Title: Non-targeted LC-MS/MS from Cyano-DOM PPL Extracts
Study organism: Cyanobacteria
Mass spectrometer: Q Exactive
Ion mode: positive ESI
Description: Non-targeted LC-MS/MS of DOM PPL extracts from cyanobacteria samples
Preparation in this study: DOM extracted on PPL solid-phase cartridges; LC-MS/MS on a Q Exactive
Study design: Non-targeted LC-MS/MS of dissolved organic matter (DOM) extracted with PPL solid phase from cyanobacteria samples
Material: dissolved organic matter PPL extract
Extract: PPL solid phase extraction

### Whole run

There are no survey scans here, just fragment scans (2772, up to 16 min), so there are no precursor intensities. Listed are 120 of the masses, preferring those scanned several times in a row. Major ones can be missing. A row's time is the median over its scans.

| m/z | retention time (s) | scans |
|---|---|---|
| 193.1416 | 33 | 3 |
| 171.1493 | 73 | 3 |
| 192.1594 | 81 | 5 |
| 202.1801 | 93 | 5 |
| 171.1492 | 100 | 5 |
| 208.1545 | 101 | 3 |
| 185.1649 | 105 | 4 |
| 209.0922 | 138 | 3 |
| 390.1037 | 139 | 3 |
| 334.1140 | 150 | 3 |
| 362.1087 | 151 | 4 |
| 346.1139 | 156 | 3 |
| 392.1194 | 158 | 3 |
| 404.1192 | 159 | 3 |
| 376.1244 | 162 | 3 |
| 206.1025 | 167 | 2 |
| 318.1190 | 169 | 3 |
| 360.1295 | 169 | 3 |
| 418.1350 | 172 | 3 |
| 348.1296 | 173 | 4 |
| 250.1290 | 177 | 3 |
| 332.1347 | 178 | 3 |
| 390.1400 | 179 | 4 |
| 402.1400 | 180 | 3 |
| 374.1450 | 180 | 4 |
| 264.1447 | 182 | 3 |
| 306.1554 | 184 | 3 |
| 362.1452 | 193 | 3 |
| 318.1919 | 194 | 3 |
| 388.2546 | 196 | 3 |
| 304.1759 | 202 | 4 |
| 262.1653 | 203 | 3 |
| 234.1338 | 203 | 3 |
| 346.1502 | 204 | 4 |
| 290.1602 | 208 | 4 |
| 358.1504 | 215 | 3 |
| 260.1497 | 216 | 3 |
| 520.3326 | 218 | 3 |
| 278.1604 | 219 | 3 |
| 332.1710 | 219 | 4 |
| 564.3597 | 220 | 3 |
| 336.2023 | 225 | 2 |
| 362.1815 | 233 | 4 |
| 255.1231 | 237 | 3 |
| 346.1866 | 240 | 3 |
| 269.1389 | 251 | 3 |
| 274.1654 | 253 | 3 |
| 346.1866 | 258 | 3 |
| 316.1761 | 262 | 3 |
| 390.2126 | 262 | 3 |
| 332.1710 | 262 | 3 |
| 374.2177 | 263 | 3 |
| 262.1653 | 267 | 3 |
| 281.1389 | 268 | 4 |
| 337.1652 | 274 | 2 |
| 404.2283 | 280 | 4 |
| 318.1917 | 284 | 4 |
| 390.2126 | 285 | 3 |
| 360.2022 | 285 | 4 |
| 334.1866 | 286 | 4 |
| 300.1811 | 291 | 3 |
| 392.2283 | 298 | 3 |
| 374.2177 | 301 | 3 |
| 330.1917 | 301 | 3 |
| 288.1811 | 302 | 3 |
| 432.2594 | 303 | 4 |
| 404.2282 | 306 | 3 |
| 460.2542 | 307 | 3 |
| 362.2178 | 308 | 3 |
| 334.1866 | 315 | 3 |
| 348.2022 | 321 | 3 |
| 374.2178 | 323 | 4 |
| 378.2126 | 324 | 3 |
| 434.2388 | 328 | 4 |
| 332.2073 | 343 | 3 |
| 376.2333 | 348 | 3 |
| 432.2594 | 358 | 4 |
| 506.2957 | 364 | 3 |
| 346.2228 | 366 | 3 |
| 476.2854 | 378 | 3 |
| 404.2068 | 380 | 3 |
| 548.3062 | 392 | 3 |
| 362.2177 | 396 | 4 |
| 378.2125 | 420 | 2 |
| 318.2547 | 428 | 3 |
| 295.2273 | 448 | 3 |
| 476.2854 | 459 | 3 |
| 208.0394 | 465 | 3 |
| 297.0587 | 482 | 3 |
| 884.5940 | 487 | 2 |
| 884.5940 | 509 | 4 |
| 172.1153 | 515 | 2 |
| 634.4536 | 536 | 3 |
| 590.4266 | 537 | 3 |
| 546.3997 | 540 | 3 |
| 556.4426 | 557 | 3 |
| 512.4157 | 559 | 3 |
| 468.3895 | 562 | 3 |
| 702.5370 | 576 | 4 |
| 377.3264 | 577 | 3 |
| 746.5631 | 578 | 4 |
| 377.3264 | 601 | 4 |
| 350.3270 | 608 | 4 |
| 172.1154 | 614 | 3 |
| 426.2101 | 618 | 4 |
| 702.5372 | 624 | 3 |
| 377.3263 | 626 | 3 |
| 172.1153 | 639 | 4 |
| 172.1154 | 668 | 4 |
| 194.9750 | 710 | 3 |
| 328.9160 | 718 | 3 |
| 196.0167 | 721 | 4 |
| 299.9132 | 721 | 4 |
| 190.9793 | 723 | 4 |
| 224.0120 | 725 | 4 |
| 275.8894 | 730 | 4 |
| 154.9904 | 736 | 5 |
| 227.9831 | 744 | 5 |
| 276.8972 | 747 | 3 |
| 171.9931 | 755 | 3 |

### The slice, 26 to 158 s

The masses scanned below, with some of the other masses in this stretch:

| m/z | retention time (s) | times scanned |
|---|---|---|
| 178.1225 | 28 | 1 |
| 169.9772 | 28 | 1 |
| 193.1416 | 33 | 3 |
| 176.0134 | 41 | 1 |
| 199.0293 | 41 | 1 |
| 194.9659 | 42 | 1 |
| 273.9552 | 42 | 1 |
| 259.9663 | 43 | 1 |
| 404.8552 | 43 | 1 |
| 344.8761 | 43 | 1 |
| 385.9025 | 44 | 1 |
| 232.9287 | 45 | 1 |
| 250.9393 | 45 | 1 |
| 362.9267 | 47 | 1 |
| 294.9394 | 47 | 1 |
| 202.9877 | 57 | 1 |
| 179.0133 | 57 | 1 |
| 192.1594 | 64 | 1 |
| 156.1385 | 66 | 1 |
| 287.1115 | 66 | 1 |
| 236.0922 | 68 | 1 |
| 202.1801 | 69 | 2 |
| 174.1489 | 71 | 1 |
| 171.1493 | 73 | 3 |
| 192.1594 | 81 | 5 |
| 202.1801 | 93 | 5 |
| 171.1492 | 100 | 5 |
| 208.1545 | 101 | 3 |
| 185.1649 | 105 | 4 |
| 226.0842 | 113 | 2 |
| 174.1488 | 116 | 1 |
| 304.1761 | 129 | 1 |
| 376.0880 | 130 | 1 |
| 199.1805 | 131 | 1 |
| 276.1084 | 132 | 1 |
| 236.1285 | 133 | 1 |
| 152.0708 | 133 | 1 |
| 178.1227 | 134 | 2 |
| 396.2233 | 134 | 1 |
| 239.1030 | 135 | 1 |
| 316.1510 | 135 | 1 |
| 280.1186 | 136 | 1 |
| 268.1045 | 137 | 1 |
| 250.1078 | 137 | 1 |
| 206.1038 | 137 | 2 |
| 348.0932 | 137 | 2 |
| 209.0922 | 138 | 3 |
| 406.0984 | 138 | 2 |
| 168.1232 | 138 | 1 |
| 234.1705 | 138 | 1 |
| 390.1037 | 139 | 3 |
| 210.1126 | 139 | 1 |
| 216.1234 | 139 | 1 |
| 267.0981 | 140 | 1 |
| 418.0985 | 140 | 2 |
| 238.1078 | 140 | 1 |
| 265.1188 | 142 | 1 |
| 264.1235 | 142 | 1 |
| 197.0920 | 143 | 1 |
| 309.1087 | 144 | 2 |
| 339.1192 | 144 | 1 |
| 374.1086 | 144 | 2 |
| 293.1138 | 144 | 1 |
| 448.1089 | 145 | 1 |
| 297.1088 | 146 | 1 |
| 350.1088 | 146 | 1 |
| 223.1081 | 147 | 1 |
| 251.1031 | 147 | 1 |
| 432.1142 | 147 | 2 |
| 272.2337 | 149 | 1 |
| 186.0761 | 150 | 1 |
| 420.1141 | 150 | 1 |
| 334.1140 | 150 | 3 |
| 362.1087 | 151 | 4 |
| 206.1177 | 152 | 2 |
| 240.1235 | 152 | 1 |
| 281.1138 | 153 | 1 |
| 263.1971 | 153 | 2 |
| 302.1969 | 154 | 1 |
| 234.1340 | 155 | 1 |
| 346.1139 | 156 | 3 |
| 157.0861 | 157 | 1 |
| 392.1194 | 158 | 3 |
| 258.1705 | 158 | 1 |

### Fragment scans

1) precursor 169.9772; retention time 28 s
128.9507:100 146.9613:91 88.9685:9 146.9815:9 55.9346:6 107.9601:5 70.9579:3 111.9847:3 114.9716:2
Reads as inorganic or metal-containing ion. (p = 0.80)

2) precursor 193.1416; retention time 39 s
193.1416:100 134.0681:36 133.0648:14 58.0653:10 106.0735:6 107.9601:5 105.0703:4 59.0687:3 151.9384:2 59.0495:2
Ion formula probably C12H18NO+. What was isolated is the M+1 isotope of that ion.

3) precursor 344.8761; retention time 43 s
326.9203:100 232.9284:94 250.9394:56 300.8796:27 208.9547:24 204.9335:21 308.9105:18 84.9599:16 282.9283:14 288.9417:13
Reads as inorganic or metal-containing ion. (p = 0.80)

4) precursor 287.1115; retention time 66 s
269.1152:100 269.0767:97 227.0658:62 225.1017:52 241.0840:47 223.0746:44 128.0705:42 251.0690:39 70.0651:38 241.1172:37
By mass alone: 70.0651 C4H8N+.

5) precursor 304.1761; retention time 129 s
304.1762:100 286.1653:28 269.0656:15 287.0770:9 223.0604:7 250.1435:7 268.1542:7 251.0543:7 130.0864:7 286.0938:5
Ion formula probably C14H26NO6+.

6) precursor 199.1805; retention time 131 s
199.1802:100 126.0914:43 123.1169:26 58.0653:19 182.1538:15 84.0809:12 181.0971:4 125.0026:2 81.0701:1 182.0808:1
[M+H]+ of C11H22N2O, probably N-(2,2,6,6-tetramethylpiperidin-4-yl)acetamide, CC(=O)NC1CC(C)(C)NC(C)(C)C1. (p = 0.74). Likely class: Piperidines.
Candidates for C11H22N2O [M+H]+, with the chance of each: N-(2,2,6,6-tetramethylpiperidin-4-yl)acetamide, CC(=O)NC1CC(C)(C)NC(C)(C)C1 (74%); none of these (26%)
Peaks: 58.0653 C3H8N+; 84.0809 C5H10N+ tetrahydropyridinium (piperidine type); 123.1169 C9H15+; 126.0914 C7H12NO+; 182.1538 C11H20NO+; 199.1802 C11H23N2O+ precursor

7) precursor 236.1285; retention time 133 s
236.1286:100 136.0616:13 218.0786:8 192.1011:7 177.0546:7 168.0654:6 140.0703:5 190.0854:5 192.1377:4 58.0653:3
Likely formula C13H17NO3 ([M+H]+, ion C13H18NO3+). (p = 0.70).
Peaks: 58.0653 C3H8N+; 140.0703 C7H10NO2+; 168.0654 C8H10NO3+; 177.0546 C10H9O3+; 190.0854 C11H12NO2+; 192.1011 C11H14NO2+; 192.1377 C12H18NO+; 236.1286 C13H18NO3+ precursor

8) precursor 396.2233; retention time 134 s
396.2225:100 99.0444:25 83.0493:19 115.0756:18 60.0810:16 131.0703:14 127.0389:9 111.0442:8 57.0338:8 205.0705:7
Tentative formulas, best first: C17H34NO9+ 0.45. By mass alone: 99.0444 C5H7O2+, 60.0810 C3H10N+, 57.0338 C3H5O+.

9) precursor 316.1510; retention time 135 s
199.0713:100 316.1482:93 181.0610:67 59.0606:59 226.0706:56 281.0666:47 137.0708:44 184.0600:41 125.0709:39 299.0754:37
Ion formula probably C13H22N3O6+. (p = 0.75).
Peaks: 59.0606 C2H7N2+; 125.0709 C6H9N2O+; 137.0708 C7H9N2O+; 181.0610 C8H9N2O3+; 184.0600 C8H10NO4+; 199.0713 C8H11N2O4+; 226.0706 C10H12NO5+; 316.1482 C13H22N3O6+ precursor

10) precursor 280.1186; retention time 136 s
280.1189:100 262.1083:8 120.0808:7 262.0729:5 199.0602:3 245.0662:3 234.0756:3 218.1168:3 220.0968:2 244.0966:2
Composition C14H18NO5+; not identified further. A better scan would help confirm this. (p = 0.94).
Peaks: 120.0808 C8H10N+; 199.0602 C9H11O5+; 218.1168 C13H16NO2+; 220.0968 C12H14NO3+; 234.0756 C12H12NO4+; 244.0966 C14H14NO3+; 262.1083 C14H16NO4+; 280.1189 C14H18NO5+ precursor

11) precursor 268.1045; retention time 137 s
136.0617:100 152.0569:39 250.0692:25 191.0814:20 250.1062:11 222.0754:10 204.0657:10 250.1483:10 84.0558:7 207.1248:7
Likely formula C10H13N5O4 ([M+H]+, ion C10H14N5O4+). (p = 0.78).
Peaks: 84.0558 C3H6N3+; 136.0617 C5H6N5+; 152.0569 C5H6N5O+; 222.0754 C9H10N4O3+•; 250.0692 C10H10N4O4+•

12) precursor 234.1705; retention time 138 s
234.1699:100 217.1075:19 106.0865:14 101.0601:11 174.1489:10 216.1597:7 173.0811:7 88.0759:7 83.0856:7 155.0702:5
Likely formula C11H23NO4 ([M+H]+, ion C11H24NO4+). (p = 0.79).
Peaks: 83.0856 C6H11+; 88.0759 C4H10NO+; 101.0601 C5H9O2+; 106.0865 C4H12NO2+; 174.1489 C9H20NO2+; 216.1597 C11H22NO3+; 234.1699 C11H24NO4+ precursor

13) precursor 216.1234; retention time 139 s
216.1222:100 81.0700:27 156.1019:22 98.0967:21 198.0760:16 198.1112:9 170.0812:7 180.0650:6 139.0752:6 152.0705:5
Likely formula C10H17NO4 ([M+H]+, ion C10H18NO4+). (p = 0.91).
Peaks: 81.0700 C6H9+; 98.0967 C6H12N+; 139.0752 C8H11O2+; 152.0705 C8H10NO2+; 156.1019 C8H14NO2+; 170.0812 C8H12NO3+; 216.1222 C10H18NO4+ precursor

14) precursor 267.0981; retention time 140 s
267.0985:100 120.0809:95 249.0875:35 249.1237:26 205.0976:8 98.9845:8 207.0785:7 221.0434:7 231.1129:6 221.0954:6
Composition C12H15N2O5+; not identified further. (p = 0.91).
Peaks: 120.0809 C8H10N+; 205.0976 C11H13N2O2+; 221.0434 C11H9O5+; 249.0875 C12H13N2O4+; 267.0985 C12H15N2O5+ precursor

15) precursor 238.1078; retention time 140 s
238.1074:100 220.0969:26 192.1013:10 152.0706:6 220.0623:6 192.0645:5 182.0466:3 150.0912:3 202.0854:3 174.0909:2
Likely formula C12H15NO4 ([M+H]+, ion C12H16NO4+). (p = 0.85).
Peaks: 150.0912 C9H12NO+; 152.0706 C8H10NO2+; 174.0909 C11H12NO+; 192.0645 C10H10NO3+; 192.1013 C11H14NO2+; 202.0854 C12H12NO2+; 220.0969 C12H14NO3+; 238.1074 C12H16NO4+ precursor

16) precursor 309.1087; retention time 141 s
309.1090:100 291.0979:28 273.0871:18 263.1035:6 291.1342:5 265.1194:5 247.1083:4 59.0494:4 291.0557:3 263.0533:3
Likely formula C14H16N2O6 ([M+H]+, ion C14H17N2O6+). (p = 0.83).
Candidates for C14H16N2O6 [M+H]+, with the chance of each: Indicaxanthin, O=C([O-])C1=CC(=CC=[N+]2CCCC2C(=O)O)CC(C(=O)O)N1 (18%); O=C(O)C1C=CCC2=NC3=C(CC(O)C(O)C3C(=O)O)NC21 (in silico) (3%); none of these (79%)
Peaks: 59.0494 C3H7O+; 247.1083 C13H15N2O3+; 263.1035 C13H15N2O4+; 265.1194 C13H17N2O4+; 273.0871 C14H13N2O4+; 291.0979 C14H15N2O5+; 309.1090 C14H17N2O6+ precursor

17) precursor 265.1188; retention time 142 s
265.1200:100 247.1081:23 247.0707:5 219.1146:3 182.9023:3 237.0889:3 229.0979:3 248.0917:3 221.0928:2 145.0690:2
Composition C13H17N2O4+; not identified further. (p = 0.99).
Peaks: 221.0928 C11H13N2O3+; 229.0979 C13H13N2O2+; 247.1081 C13H15N2O3+; 248.0917 C13H14NO4+; 265.1200 C13H17N2O4+ precursor

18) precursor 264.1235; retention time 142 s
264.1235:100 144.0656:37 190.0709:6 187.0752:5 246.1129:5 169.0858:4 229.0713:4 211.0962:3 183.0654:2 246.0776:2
Likely formula C14H17NO4 ([M+H]+, ion C14H18NO4+). (p = 0.79).
Peaks: 144.0656 C6H10NO3+; 169.0858 C9H13O3+; 183.0654 C9H11O4+; 187.0752 C12H11O2+; 211.0962 C11H15O4+; 246.1129 C14H16NO3+; 264.1235 C14H18NO4+ precursor

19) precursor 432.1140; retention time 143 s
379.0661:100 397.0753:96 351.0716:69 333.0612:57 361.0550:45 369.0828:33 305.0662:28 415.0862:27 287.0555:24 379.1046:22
Likely formula C17H18O12 ([M+NH4]+, ion C17H22NO12+). (p = 0.90).
Peaks: 287.0555 C15H11O6+; 305.0662 C15H13O7+; 333.0612 C16H13O8+; 351.0716 C16H15O9+; 361.0550 C17H13O9+; 369.0828 C16H17O10+; 379.0661 C17H15O10+; 397.0753 C17H17O11+; 415.0862 C17H19O12+

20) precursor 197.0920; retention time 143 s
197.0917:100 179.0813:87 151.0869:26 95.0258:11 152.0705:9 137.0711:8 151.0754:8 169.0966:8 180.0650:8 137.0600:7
Composition C9H13N2O3+; not identified further. (p = 0.99).
Peaks: 137.0600 C8H9O2+; 137.0711 C7H9N2O+; 151.0869 C8H11N2O+; 152.0705 C8H10NO2+; 169.0966 C8H13N2O2+; 179.0813 C9H11N2O2+; 180.0650 C9H10NO3+; 197.0917 C9H13N2O3+ precursor

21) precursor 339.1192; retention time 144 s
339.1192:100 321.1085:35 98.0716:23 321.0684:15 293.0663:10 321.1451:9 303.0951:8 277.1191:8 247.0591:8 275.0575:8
Ion formula probably C15H19N2O7+. (p = 0.85).
Peaks: 247.0591 C13H11O5+; 277.1191 C14H17N2O4+; 293.0663 C14H13O7+; 321.1085 C15H17N2O6+; 339.1192 C15H19N2O7+ precursor

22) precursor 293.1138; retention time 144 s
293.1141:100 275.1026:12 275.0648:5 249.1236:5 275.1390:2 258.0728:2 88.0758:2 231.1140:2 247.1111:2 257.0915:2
Likely formula C14H16N2O5 ([M+H]+, ion C14H17N2O5+). (p = 0.86).
Peaks: 88.0758 C4H10NO+; 231.1140 C13H15N2O2+; 249.1236 C13H17N2O3+; 257.0915 C14H13N2O3+; 275.1026 C14H15N2O4+; 293.1141 C14H17N2O5+ precursor

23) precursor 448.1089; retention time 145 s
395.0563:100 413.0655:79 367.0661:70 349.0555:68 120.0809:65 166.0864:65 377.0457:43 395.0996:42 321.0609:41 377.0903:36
Reads as metal adduct ion. (p = 0.57)

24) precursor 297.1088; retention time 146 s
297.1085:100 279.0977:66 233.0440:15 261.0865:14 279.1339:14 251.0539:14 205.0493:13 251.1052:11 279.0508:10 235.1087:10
Composition C13H17N2O6+; not identified further. (p = 0.98).
Peaks: 205.0493 C11H9O4+; 233.0440 C12H9O5+; 235.1087 C12H15N2O3+; 251.0539 C12H11O6+; 261.0865 C13H13N2O4+; 279.0977 C13H15N2O5+; 297.1085 C13H17N2O6+ precursor

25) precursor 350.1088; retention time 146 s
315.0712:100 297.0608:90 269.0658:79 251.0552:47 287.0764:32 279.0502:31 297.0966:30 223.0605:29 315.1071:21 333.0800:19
Likely formula C13H16O10 ([M+NH4]+, ion C13H20NO10+). (p = 0.99).
Peaks: 223.0605 C11H11O5+; 251.0552 C12H11O6+; 269.0658 C12H13O7+; 279.0502 C13H11O7+; 287.0764 C12H15O8+; 297.0608 C13H13O8+; 315.0712 C13H15O9+; 333.0800 C13H17O10+

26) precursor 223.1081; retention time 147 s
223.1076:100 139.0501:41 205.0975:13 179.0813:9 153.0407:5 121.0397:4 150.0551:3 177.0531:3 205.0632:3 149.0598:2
Likely formula C11H14N2O3 ([M+H]+, ion C11H15N2O3+). (p = 0.92).
Candidates for C11H14N2O3 [M+H]+, with the chance of each: 2-(pentanoylamino)pyridine-3-carboxylic acid, CCCCC(=O)Nc1ncccc1C(=O)O (26%); none of these (74%)
Peaks: 121.0397 C6H5N2O+; 139.0501 C6H7N2O2+; 149.0598 C9H9O2+; 150.0551 C8H8NO2+; 179.0813 C9H11N2O2+; 205.0975 C11H13N2O2+; 223.1076 C11H15N2O3+ precursor

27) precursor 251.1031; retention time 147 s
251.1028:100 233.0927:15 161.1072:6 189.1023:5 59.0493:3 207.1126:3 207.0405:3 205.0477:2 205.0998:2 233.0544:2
Composition C12H15N2O4+; not identified further. (p = 1.00).
Peaks: 59.0493 C3H7O+; 161.1072 C10H13N2+; 189.1023 C11H13N2O+; 207.0405 C9H7N2O4+; 207.1126 C11H15N2O2+; 233.0927 C12H13N2O3+; 251.1028 C12H15N2O4+ precursor

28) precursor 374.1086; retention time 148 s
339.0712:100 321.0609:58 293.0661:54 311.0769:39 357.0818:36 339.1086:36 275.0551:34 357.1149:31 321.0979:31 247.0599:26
Composition C15H20NO10+; not identified further. (p = 0.99).
Peaks: 247.0599 C13H11O5+; 275.0551 C14H11O6+; 293.0661 C14H13O7+; 311.0769 C14H15O8+; 321.0609 C15H13O8+; 339.0712 C15H15O9+; 357.0818 C15H17O10+

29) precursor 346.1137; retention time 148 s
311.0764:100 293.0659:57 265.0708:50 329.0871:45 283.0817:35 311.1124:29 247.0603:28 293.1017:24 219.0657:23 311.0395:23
Likely formula C14H16O9 ([M+NH4]+, ion C14H20NO9+). (p = 0.96).
Peaks: 219.0657 C12H11O4+; 247.0603 C13H11O5+; 265.0708 C13H13O6+; 283.0817 C13H15O7+; 293.0659 C14H13O7+; 311.0764 C14H15O8+; 329.0871 C14H17O9+

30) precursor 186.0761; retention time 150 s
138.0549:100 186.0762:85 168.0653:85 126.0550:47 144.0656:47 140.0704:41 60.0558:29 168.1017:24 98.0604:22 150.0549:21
Composition C8H12NO4+; not identified further. (p = 1.00).
Peaks: 98.0604 C5H8NO+; 126.0550 C6H8NO2+; 138.0549 C7H8NO2+; 140.0704 C7H10NO2+; 144.0656 C6H10NO3+; 150.0549 C8H8NO2+; 168.0653 C8H10NO3+; 186.0762 C8H12NO4+ precursor

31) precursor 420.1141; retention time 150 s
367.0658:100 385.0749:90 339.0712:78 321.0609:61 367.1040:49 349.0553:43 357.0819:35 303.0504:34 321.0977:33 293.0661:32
Likely formula C16H18O12 ([M+NH4]+, ion C16H22NO12+). (p = 0.97).
Peaks: 293.0661 C14H13O7+; 303.0504 C15H11O7+; 321.0609 C15H13O8+; 339.0712 C15H15O9+; 349.0553 C16H13O9+; 357.0819 C15H17O10+; 367.0658 C16H15O10+; 385.0749 C16H17O11+

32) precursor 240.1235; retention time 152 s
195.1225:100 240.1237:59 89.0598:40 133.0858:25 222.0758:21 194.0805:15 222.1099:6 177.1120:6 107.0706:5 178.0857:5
Ion formula probably C12H18NO4+. This ion alone may not settle the call.

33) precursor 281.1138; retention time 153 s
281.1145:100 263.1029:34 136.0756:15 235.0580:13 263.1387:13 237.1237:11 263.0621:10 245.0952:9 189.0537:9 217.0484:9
Likely formula C13H16N2O5 ([M+H]+, ion C13H17N2O5+). (p = 0.81).
Peaks: 136.0756 C8H10NO+; 189.0537 C11H9O3+; 217.0484 C12H9O4+; 237.1237 C12H17N2O3+; 263.1029 C13H15N2O4+; 281.1145 C13H17N2O5+ precursor

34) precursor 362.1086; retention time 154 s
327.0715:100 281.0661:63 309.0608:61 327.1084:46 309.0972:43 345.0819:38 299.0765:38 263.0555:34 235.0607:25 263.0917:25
Likely formula C14H16O10 ([M+NH4]+, ion C14H20NO10+). (p = 1.00).
Peaks: 235.0607 C12H11O5+; 263.0555 C13H11O6+; 281.0661 C13H13O7+; 299.0765 C13H15O8+; 309.0608 C14H13O8+; 327.0715 C14H15O9+; 345.0819 C14H17O10+

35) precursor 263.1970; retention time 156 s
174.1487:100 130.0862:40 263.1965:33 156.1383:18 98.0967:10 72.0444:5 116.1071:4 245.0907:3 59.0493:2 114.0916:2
Likely formula C12H26N2O4 ([M+H]+, ion C12H27N2O4+). (p = 0.98).
Peaks: 72.0444 C3H6NO+; 98.0967 C6H12N+; 116.1071 C6H14NO+; 130.0862 C6H12NO2+; 156.1383 C9H18NO+; 174.1487 C9H20NO2+; 263.1965 C12H27N2O4+ precursor

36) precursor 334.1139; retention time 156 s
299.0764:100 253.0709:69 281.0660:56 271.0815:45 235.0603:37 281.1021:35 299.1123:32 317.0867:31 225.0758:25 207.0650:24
Likely formula C13H16O9 ([M+NH4]+, ion C13H20NO9+). (p = 0.99).
Peaks: 207.0650 C11H11O4+; 225.0758 C11H13O5+; 235.0603 C12H11O5+; 253.0709 C12H13O6+; 271.0815 C12H15O7+; 281.0660 C13H13O7+; 299.0764 C13H15O8+; 317.0867 C13H17O9+

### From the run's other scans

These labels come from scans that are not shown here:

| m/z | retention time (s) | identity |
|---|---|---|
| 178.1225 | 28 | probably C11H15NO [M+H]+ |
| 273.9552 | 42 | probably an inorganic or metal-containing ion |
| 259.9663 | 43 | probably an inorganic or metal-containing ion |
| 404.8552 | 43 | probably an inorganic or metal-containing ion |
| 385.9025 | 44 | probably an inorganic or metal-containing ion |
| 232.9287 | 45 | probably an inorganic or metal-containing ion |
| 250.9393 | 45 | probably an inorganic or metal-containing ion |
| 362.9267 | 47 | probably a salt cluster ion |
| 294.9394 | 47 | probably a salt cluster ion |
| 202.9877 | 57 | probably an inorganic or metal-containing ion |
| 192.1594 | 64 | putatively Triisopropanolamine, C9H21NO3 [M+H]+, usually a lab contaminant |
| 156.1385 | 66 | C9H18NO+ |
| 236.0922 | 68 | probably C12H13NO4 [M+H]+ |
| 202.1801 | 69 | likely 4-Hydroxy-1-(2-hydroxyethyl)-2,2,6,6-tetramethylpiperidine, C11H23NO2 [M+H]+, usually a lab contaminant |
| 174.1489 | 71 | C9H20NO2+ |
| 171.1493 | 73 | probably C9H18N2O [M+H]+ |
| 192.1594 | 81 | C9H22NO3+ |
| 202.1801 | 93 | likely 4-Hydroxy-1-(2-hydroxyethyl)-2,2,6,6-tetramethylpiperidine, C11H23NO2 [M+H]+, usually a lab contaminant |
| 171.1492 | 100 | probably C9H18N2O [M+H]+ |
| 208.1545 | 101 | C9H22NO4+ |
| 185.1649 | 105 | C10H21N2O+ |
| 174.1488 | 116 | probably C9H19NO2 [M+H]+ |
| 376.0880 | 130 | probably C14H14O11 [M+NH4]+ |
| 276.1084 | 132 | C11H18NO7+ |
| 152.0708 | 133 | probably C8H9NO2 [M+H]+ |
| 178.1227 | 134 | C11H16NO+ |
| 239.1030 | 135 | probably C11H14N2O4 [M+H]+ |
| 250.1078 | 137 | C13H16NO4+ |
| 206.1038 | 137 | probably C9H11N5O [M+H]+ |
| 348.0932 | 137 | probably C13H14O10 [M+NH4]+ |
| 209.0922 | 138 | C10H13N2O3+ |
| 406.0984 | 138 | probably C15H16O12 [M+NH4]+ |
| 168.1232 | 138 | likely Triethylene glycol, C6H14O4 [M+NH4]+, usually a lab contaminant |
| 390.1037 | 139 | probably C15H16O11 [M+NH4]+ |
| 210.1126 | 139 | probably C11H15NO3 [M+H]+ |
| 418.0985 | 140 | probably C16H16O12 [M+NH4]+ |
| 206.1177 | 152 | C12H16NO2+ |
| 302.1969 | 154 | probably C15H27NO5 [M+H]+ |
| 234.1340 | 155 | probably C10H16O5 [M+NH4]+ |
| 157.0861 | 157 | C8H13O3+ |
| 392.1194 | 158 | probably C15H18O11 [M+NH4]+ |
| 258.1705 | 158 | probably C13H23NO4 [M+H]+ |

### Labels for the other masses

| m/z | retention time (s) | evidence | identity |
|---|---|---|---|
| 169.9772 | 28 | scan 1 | probably an inorganic or metal-containing ion |
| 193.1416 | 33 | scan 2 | perhaps an isotope peak of C12H18NO+ |
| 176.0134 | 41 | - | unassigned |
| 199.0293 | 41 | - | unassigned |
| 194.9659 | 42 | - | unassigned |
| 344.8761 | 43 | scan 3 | probably an inorganic or metal-containing ion |
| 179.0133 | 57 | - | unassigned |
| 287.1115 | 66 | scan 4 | unassigned |
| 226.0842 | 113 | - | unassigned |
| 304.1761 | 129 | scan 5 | tentatively C14H26NO6+ |
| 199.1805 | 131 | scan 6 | likely N-(2,2,6,6-tetramethylpiperidin-4-yl)acetamide, C11H22N2O [M+H]+, usually a lab contaminant |
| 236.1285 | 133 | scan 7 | probably C13H17NO3 [M+H]+ |
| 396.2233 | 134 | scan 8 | unassigned |
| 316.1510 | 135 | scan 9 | tentatively C13H22N3O6+ |
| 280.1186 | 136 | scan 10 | probably C14H18NO5+ |
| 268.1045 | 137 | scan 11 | probably C10H13N5O4 [M+H]+ |
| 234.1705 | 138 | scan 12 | probably C11H23NO4 [M+H]+ |
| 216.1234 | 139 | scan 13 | probably C10H17NO4 [M+H]+ |
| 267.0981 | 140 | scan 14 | C12H15N2O5+ |
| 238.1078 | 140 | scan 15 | probably C12H15NO4 [M+H]+ |
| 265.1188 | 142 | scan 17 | C13H17N2O4+ |
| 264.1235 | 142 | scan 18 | probably C14H17NO4 [M+H]+ |
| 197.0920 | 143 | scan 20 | C9H13N2O3+ |
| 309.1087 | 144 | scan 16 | probably C14H16N2O6 [M+H]+ |
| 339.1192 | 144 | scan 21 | tentatively C15H19N2O7+ |
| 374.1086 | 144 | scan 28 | C15H20NO10+ |
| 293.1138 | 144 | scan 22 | probably C14H16N2O5 [M+H]+ |
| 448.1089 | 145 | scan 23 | probably a metal adduct ion |
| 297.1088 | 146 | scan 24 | C13H17N2O6+ |
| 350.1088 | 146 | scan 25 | probably C13H16O10 [M+NH4]+ |
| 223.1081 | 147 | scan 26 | probably C11H14N2O3 [M+H]+ |
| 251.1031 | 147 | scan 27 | C12H15N2O4+ |
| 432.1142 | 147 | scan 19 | probably C17H18O12 [M+NH4]+ |
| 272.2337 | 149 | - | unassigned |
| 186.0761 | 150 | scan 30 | C8H12NO4+ |
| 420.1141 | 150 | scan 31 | probably C16H18O12 [M+NH4]+ |
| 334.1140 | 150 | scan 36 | probably C13H16O9 [M+NH4]+ |
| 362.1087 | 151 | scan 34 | probably C14H16O10 [M+NH4]+ |
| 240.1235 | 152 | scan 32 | tentatively C12H18NO4+ |
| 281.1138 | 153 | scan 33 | probably C13H16N2O5 [M+H]+ |
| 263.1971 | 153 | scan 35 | probably C12H26N2O4 [M+H]+ |
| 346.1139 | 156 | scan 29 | probably C14H16O9 [M+NH4]+ |